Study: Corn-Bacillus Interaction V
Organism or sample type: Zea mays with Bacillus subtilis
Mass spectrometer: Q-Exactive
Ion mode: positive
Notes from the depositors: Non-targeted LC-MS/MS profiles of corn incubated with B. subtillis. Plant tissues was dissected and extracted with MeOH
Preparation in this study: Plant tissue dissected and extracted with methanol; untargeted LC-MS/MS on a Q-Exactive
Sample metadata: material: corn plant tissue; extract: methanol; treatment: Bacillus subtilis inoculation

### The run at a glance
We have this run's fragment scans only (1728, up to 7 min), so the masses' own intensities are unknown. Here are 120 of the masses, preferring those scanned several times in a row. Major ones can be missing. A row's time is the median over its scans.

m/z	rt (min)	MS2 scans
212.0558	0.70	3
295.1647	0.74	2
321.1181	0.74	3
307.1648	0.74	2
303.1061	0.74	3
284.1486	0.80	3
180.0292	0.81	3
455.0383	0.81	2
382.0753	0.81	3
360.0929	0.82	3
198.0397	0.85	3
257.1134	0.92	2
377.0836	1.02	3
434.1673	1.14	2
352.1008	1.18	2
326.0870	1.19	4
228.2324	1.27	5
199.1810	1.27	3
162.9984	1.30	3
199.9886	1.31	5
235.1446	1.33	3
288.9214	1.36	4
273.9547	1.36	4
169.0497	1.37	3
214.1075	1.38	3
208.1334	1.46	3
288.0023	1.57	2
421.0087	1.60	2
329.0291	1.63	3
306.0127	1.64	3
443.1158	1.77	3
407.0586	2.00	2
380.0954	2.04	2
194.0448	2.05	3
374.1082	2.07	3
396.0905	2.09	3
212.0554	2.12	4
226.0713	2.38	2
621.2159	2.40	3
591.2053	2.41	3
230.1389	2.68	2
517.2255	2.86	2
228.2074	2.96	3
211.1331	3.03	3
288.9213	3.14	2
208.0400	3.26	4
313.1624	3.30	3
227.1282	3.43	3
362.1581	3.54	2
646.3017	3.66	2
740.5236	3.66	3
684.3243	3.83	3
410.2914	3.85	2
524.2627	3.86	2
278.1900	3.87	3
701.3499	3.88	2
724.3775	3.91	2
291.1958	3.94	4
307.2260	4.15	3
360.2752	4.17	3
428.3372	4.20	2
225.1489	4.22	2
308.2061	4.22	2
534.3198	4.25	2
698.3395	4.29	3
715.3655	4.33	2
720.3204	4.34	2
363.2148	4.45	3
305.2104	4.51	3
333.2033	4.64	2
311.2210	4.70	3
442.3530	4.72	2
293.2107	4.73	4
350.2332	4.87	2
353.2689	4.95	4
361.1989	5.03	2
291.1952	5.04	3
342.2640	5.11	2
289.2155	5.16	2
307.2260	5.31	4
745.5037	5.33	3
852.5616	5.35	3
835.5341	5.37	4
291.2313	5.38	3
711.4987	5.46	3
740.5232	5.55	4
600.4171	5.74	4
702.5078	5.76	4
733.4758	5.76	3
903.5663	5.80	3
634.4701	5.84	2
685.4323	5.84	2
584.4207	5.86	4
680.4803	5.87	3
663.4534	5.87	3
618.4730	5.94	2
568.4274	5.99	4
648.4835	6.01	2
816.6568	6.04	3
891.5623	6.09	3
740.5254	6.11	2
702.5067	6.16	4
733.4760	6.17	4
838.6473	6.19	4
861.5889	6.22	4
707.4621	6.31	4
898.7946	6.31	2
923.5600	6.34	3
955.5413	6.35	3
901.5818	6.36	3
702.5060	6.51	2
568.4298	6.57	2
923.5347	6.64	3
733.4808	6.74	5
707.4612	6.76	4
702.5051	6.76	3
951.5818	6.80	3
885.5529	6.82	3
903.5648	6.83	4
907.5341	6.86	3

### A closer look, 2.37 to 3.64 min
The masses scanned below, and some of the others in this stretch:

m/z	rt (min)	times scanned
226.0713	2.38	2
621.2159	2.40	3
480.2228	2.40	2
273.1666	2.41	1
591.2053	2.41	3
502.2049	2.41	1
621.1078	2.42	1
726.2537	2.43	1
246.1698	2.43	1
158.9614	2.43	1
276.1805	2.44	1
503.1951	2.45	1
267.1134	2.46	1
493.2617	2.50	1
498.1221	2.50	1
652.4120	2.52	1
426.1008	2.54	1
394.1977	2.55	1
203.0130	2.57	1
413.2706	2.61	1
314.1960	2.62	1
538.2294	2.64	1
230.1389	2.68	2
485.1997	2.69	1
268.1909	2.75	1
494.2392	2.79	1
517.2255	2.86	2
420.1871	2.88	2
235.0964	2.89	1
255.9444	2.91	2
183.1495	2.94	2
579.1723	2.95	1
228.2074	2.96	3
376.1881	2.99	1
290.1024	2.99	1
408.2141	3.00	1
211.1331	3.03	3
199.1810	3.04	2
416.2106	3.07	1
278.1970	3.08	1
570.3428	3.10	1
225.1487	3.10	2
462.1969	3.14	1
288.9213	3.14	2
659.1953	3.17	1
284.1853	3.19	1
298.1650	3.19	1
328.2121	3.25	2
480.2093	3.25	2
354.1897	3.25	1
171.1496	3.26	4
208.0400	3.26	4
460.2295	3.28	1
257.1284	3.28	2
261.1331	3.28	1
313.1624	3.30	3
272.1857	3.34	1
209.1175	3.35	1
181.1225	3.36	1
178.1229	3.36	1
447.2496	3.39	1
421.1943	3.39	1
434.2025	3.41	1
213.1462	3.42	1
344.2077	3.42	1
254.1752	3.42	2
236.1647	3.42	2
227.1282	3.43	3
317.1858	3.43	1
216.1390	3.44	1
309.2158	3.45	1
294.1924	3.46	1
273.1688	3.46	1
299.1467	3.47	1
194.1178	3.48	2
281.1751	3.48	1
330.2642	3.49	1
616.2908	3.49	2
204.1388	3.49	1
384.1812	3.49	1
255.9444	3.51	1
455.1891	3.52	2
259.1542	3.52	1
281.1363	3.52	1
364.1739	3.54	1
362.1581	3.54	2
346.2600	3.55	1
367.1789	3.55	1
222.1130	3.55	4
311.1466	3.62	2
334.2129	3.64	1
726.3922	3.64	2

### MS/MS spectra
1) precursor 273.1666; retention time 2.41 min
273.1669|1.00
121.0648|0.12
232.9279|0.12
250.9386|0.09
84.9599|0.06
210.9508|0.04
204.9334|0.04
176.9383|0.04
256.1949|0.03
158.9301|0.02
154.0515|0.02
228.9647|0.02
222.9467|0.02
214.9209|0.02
Best ion formula, uncertain: C12H26NaO5+. Another ion of the same compound would help confirm this.

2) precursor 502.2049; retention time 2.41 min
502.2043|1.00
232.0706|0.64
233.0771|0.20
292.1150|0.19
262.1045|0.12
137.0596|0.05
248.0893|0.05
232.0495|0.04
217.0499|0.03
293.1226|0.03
C24H33NNaO9+; most likely C24H33NO9 as [M+Na]+. No structure assigned. Confidence 0.77.
Ranked candidates for C24H33NO9 [M+Na]+:
  COc1cc(C(NCCO)C(CO)Oc2c(OC)cc(C=CCO)cc2OC)cc(OC)c1O (in silico), p=0.20
  not listed, p=0.80
Fragment ions:
  137.0596 = C8H9O2+
  217.0499 = C12H9O4+
  232.0706 = C11H13NaO4+•
  233.0771 = C11H14NaO4+
  248.0893 = C11H15NNaO4+
  262.1045 = C12H17NNaO4+
  292.1150 = C13H19NNaO5+
  502.2043 = C24H33NNaO9+ (precursor)

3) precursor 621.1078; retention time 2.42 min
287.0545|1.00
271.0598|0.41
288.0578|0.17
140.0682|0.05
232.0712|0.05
C27H25O17+; most likely C27H25O17 as [M]+. No structure assigned. Confidence 0.80. Likely class: Flavonoids.
Ranked candidates for C27H25O17 [M]+:
  Cyanidin 3-(3'',6''-dimalonylglucoside), O=C(O)CC(=O)OCC1OC(Oc2cc3c(O)cc(O)cc3[o+]c2-c2ccc(O)c(O)c2)C(O)C(OC(=O)CC(=O)O)C1O, p=0.09
  O=C(O)CC(=O)OC1OC(CO)C(Oc2cc3c(O)cc(O)cc3[o+]c2-c2ccc(O)c(O)c2)C(O)C1OC(=O)CC(=O)O, p=0.07
  not listed, p=0.84
Fragment ions:
  271.0598 = C15H11O5+
  287.0545 = C15H11O6+

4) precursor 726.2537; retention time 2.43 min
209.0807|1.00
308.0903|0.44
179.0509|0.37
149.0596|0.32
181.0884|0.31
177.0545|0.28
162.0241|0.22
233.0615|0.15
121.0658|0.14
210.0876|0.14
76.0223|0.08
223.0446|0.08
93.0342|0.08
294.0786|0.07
Best ion formula, uncertain: C32H44N3O14S+. Confidence 0.84. Likely class: Carboxylic acids and derivatives.
Ranked candidates for C32H43N3O14S [M+H]+:
  COc1cc(C(SCC(NC(=O)CCC(N)C(=O)O)C(=O)NCC(=O)O)C(CO)Oc2c(OC)cc(C=CCO)cc2OC)cc(OC)c1O (in silico), p=0.12
  not listed, p=0.88
Fragment ions:
  76.0223 = C2H6NS+
  93.0342 = C6H5O+
  121.0658 = C8H9O+
  149.0596 = C9H9O2+
  162.0241 = C8H6N2S+•
  177.0545 = C10H9O3+
  179.0509 = C8H9N3S+•
  209.0807 = C11H13O4+
  210.0876 = C9H12N3O3+
  223.0446 = C7H11O8+

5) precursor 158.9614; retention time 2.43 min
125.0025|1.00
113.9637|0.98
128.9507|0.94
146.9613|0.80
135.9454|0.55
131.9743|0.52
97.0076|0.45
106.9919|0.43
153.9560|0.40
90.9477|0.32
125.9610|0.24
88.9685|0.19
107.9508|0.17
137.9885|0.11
Likely salt cluster ion. Confidence 0.80.

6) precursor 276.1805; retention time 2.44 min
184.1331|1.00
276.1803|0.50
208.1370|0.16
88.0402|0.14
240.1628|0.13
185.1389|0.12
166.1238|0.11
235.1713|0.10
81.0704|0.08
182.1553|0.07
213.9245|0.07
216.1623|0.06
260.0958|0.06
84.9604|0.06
Best ion formula, uncertain: C13H26NO5+. Confidence 0.76.
Fragment ions:
  81.0704 = C6H9+
  88.0402 = C3H6NO2+
  184.1331 = C10H18NO2+
  276.1803 = C13H26NO5+ (precursor)

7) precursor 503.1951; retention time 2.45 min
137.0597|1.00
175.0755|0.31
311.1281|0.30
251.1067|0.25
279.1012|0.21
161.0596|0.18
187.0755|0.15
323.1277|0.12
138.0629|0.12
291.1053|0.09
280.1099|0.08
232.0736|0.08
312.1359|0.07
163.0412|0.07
Best ion formula, uncertain: C26H31O10+. A better scan would help confirm this. Confidence 0.64.
Fragment ions:
  137.0597 = C8H9O2+
  161.0596 = C10H9O2+
  175.0755 = C11H11O2+
  187.0755 = C12H11O2+
  251.1067 = C17H15O2+
  279.1012 = C18H15O3+
  311.1281 = C19H19O4+
  323.1277 = C20H19O4+

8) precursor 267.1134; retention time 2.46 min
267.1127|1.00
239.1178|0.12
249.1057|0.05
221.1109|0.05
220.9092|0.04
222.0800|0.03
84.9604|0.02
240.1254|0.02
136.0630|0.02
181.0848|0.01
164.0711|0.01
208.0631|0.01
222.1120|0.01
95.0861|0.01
C16H15N2O2+; most likely C16H14N2O2 as [M+H]+. No structure assigned.

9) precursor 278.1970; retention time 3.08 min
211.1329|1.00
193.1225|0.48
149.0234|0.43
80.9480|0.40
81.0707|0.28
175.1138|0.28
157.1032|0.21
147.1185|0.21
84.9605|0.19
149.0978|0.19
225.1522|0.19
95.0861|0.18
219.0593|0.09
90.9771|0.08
Best ion formula, uncertain: C13H28NO5+. Another ion of the same compound would help confirm this.

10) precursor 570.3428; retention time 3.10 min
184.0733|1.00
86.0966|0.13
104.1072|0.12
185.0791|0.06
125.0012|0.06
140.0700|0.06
Tentatively the lipid LPC 18:1;O3 (C26H52NO10P, [M+H]+). Confidence 0.92.
Fragment ions:
  86.0966 = C5H12N+
  104.1072 = C5H14NO+
  140.0700 = C7H10NO2+
  184.0733 = C5H15NO4P+

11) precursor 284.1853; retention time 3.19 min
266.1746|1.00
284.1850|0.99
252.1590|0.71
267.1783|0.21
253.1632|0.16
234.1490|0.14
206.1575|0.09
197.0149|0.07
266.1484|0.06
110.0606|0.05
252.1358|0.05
The ion is C15H26NO4+. Confidence 1.00.
Fragment ions:
  110.0606 = C6H8NO+
  234.1490 = C14H20NO2+
  252.1590 = C14H22NO3+
  266.1746 = C15H24NO3+
  284.1850 = C15H26NO4+ (precursor)

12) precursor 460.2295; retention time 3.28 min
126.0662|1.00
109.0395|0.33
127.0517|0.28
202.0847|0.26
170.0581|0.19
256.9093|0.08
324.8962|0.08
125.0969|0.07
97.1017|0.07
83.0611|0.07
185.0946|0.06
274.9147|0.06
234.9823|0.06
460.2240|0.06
Fragments with one fitting formula: 125.0969 C8H13O+, 109.0395 C5H5N2O+, 97.1017 C7H13+, 83.0611 C4H7N2+.

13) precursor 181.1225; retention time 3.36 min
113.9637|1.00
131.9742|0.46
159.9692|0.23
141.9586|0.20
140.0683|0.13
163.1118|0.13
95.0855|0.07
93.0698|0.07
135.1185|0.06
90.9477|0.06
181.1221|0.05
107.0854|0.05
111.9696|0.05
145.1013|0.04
The ion is C11H17O2+. Another ion of the same compound would help confirm this. Much of the strong signal is not assigned to this ion.

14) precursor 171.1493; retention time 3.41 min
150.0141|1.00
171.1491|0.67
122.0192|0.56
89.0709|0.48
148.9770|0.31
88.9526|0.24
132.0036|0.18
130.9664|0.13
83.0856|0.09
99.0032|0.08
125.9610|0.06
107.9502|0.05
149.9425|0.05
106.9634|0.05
Best ion formula, uncertain: C9H19N2O+. The call may need more than this one scan. Much of the strong signal is not assigned to this ion.

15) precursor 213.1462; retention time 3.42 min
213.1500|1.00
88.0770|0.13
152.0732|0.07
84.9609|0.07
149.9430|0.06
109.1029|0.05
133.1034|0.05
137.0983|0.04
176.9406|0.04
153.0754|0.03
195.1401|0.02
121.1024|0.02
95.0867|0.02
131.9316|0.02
Best ion formula, uncertain: C12H21O3+.

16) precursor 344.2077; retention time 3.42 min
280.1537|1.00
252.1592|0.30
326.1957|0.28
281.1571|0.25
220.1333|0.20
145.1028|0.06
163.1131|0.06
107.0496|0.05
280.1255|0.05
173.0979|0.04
Losses from the precursor: H2O to 326.1957. Fragments with one fitting formula: 107.0496 C7H7O+.

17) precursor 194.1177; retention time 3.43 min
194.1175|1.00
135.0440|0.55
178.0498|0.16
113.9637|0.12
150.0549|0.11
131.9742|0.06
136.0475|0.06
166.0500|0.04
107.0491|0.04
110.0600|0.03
C11H16NO2+; most likely C11H15NO2 as [M+H]+. No structure assigned. Confidence 0.74.
Fragment ions:
  107.0491 = C7H7O+
  110.0600 = C6H8NO+
  135.0440 = C8H7O2+
  150.0549 = C8H8NO2+
  194.1175 = C11H16NO2+ (precursor)

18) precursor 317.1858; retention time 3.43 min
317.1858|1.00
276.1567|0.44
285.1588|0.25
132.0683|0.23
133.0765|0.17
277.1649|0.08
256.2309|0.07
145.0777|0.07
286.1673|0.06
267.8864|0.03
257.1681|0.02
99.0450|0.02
Best ion formula, uncertain: C18H25N2O3+. Confidence 0.72. Likely class: Quinolines and derivatives.
Fragment ions:
  99.0450 = C5H7O2+
  132.0683 = C8H8N2+•
  133.0765 = C8H9N2+
  285.1588 = C17H21N2O2+
  286.1673 = C17H22N2O2+•
  317.1858 = C18H25N2O3+ (precursor)

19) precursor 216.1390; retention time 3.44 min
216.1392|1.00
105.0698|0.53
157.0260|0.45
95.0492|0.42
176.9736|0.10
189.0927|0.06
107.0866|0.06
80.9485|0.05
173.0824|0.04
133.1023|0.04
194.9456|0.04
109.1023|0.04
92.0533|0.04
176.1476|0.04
Best ion formula, uncertain: C14H18NO+. Confidence 0.69.
Fragment ions:
  95.0492 = C6H7O+
  105.0698 = C8H9+
  107.0866 = C8H11+
  109.1023 = C8H13+
  216.1392 = C14H18NO+ (precursor)

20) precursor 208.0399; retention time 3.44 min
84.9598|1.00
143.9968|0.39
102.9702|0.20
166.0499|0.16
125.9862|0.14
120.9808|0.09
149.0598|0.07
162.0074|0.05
Likely calcium adduct ion: CaC7H10N3O2+. A better scan would help confirm this. Confidence 0.76.

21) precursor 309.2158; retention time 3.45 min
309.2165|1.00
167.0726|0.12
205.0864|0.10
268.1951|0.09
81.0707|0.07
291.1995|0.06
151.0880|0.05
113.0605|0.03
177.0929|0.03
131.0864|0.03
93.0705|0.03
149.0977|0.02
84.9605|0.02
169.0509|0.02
Fragments with one fitting formula: 113.0605 C6H9O2+, 93.0705 C7H9+, 81.0707 C6H9+.

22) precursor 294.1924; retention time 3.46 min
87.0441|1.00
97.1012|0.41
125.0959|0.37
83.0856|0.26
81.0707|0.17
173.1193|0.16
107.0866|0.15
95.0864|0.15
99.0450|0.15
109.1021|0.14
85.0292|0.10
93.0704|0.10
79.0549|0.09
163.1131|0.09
Best ion formula, uncertain: C13H28NO6+. Confidence 0.66.
Fragment ions:
  79.0549 = C6H7+
  81.0707 = C6H9+
  83.0856 = C6H11+
  85.0292 = C4H5O2+
  87.0441 = C4H7O2+
  93.0704 = C7H9+
  95.0864 = C7H11+
  97.1012 = C7H13+
  99.0450 = C5H7O2+
  107.0866 = C8H11+
  109.1021 = C8H13+
  125.0959 = C8H13O+
  173.1193 = C12H15N+•

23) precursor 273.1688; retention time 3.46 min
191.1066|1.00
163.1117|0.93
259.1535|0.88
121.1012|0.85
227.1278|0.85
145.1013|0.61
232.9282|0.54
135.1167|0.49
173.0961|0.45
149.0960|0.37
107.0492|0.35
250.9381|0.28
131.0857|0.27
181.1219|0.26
C14H25O5+; most likely C14H24O5 as [M+H]+. No structure assigned. Confidence 0.81.
Fragment ions:
  107.0492 = C7H7O+
  121.1012 = C9H13+
  131.0857 = C10H11+
  135.1167 = C10H15+
  145.1013 = C11H13+
  149.0960 = C10H13O+
  163.1117 = C11H15O+
  173.0961 = C12H13O+
  181.1219 = C11H17O2+
  191.1066 = C12H15O2+
  227.1278 = C12H19O4+
  259.1535 = C13H23O5+

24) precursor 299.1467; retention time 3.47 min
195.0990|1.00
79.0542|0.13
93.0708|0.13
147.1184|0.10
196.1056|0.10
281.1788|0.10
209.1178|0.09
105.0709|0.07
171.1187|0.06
Best ion formula, uncertain: C13H24NaO6+. Another ion of the same compound would help confirm this. Confidence 0.69.
Fragment ions:
  79.0542 = C6H7+
  93.0708 = C7H9+
  105.0709 = C8H9+
  195.0990 = C9H16NaO3+
  209.1178 = C12H17O3+

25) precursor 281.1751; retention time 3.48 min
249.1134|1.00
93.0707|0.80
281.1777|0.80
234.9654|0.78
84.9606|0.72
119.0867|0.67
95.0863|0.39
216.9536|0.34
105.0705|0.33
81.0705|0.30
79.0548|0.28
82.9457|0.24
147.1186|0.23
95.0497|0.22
The ion is C16H25O4+. A better scan would help confirm this.

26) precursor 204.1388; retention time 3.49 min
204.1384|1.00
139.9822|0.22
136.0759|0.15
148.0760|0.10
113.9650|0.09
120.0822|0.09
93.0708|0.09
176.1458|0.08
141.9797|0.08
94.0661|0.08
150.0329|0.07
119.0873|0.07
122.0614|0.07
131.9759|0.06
Best ion formula, uncertain: C13H18NO+. Another ion of the same compound would help confirm this.

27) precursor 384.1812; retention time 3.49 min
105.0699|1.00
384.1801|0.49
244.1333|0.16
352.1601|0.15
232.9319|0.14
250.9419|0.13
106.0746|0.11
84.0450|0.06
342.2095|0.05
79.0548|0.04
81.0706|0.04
Fragments with one fitting formula: 105.0699 C8H9+, 84.0450 C4H6NO+.

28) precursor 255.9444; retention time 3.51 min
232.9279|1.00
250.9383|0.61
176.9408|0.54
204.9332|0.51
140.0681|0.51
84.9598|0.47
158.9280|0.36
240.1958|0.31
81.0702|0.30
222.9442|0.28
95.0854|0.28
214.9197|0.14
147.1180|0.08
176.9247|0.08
Likely inorganic or metal-containing ion. Confidence 0.80.

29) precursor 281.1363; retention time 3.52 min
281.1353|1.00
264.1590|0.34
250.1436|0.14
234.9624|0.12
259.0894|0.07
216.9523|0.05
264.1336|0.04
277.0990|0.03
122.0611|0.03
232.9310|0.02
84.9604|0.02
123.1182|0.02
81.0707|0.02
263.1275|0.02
The ion is C13H22NaO5+. A better scan would help confirm this.

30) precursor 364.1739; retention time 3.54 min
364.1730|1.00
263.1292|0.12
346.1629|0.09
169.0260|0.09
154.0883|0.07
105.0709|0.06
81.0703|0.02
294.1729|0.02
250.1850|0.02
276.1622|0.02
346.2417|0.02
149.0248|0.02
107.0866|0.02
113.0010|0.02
Losses from the precursor: H2O to 346.1629. Fragments with one fitting formula: 107.0866 C8H11+, 105.0709 C8H9+, 81.0703 C6H9+.

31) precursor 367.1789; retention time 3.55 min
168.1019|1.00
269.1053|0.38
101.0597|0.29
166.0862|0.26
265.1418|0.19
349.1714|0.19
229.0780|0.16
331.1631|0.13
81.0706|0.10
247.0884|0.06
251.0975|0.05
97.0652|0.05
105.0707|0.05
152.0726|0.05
Fragments with one fitting formula: 81.0706 C6H9+. Ranked ion formulas (unconfirmed): C17H27N4O3S+ 0.11.

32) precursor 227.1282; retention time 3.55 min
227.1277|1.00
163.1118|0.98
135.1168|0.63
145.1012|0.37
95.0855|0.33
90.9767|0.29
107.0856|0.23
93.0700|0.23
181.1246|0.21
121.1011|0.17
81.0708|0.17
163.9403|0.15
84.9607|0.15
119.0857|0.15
C12H19O4+; most likely C12H18O4 as [M+H]+. No structure assigned. Confidence 0.89.
Fragment ions:
  81.0708 = C6H9+
  93.0700 = C7H9+
  95.0855 = C7H11+
  107.0856 = C8H11+
  119.0857 = C9H11+
  121.1011 = C9H13+
  135.1168 = C10H15+
  145.1012 = C11H13+
  163.1118 = C11H15O+
  227.1277 = C12H19O4+ (precursor)

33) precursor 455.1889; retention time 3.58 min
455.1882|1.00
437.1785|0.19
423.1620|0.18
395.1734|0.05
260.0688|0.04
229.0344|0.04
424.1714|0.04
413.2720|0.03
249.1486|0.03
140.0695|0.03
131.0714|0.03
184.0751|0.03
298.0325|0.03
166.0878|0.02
Losses from the precursor: H2O to 437.1785, CH4O to 423.1620. Ranked ion formulas (unconfirmed): C21H28N4NaO6+ 0.09.

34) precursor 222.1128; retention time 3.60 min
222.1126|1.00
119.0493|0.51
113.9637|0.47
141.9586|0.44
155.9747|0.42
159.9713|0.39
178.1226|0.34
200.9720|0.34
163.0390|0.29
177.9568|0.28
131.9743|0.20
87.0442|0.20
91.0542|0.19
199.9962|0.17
Best ion formula, uncertain: C12H16NO3+. Much of the strong signal is not assigned to this ion.

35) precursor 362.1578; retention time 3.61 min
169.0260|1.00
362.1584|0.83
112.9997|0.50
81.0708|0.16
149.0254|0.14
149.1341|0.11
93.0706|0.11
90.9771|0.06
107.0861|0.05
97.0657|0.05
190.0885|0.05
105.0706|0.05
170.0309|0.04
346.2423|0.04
Fragments with one fitting formula: 107.0861 C8H11+, 93.0706 C7H9+, 81.0708 C6H9+.

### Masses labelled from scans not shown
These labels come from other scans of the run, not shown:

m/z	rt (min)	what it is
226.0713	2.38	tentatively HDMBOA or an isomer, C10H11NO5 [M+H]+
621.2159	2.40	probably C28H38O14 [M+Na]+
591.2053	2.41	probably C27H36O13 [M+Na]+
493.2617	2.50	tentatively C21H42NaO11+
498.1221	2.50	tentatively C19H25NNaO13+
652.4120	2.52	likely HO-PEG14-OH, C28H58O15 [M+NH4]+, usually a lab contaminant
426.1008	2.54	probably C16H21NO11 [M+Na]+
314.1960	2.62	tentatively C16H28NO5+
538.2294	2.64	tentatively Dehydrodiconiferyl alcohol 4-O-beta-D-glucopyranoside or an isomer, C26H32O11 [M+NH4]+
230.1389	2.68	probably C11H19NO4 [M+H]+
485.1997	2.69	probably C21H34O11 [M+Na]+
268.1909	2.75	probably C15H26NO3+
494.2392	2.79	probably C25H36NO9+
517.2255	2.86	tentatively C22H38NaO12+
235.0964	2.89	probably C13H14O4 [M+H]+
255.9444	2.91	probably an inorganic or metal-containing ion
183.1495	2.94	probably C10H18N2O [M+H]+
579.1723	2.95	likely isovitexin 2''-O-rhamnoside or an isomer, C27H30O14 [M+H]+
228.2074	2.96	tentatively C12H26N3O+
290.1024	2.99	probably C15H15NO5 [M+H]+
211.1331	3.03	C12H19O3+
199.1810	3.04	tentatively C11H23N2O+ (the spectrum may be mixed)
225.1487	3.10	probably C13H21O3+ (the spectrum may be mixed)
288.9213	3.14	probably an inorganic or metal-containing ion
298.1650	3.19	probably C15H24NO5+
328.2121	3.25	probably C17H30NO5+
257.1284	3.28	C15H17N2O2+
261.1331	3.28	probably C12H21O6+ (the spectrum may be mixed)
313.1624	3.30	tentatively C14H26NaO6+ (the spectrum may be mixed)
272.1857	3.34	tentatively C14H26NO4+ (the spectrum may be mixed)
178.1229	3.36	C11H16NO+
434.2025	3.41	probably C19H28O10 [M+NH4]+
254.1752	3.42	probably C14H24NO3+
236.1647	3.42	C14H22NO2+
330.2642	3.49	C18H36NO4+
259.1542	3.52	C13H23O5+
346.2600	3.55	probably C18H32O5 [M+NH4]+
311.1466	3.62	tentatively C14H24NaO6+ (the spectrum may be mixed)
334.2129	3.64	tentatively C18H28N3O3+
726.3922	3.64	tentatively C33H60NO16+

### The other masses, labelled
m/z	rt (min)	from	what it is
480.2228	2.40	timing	probably [M+H]+ of the molecule that gives 502.2049 (C24H33NO9)
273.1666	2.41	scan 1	tentatively C12H26NaO5+
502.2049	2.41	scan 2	probably C24H33NO9 [M+Na]+
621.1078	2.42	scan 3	probably C27H25O17 [M]+
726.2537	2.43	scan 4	tentatively C32H44N3O14S+
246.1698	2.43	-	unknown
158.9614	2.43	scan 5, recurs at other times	probably a salt cluster ion (perhaps background, or a peak's tail)
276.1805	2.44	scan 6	tentatively C13H26NO5+
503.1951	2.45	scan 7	tentatively C26H31O10+
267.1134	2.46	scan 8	probably C16H14N2O2 [M+H]+
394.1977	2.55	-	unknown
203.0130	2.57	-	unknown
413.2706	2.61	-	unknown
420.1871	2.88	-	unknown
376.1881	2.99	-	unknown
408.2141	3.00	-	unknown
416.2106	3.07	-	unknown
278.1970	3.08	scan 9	tentatively C13H28NO5+
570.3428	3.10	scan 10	tentatively LPC 18:1;O3, C26H52NO10P [M+H]+
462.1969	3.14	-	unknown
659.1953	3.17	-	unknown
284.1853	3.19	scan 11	C15H26NO4+
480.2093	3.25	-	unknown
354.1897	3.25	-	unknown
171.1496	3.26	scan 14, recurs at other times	tentatively C9H19N2O+ (the spectrum may be mixed) (perhaps background, or a peak's tail)
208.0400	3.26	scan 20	probably a calcium adduct ion
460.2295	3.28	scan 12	unknown
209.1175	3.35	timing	probably [M+H-H2O]+ of the molecule that gives 227.1282 (C12H18O4)
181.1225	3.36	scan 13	probably C11H17O2+ (the spectrum may be mixed)
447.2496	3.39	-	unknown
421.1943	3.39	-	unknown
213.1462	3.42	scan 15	tentatively C12H21O3+
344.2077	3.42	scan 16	unknown
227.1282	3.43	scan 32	probably C12H18O4 [M+H]+
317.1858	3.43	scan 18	tentatively C18H25N2O3+
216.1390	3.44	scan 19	tentatively C14H18NO+
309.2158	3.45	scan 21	unknown
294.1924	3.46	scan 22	tentatively C13H28NO6+
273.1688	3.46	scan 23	probably C14H24O5 [M+H]+
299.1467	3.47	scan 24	tentatively C13H24NaO6+
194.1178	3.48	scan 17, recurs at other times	probably C11H15NO2 [M+H]+ (perhaps background, or a peak's tail)
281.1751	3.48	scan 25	probably C16H25O4+
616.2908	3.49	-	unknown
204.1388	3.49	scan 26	tentatively C13H18NO+
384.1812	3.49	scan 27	unknown
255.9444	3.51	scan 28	probably an inorganic or metal-containing ion
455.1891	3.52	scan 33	unknown
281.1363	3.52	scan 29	probably C13H22NaO5+
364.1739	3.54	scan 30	unknown
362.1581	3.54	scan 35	unknown
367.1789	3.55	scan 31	unknown
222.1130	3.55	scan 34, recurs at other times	tentatively C12H16NO3+ (the spectrum may be mixed) (perhaps background, or a peak's tail)

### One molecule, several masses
- At 2.41 min, 2 masses probably come from one molecule, C24H33NO9: 502.2049 [M+Na]+ and 480.2228 [M+H]+.
- At 3.43 min, 2 masses probably come from one molecule, C12H18O4: 227.1282 [M+H]+ and 209.1175 [M+H-H2O]+.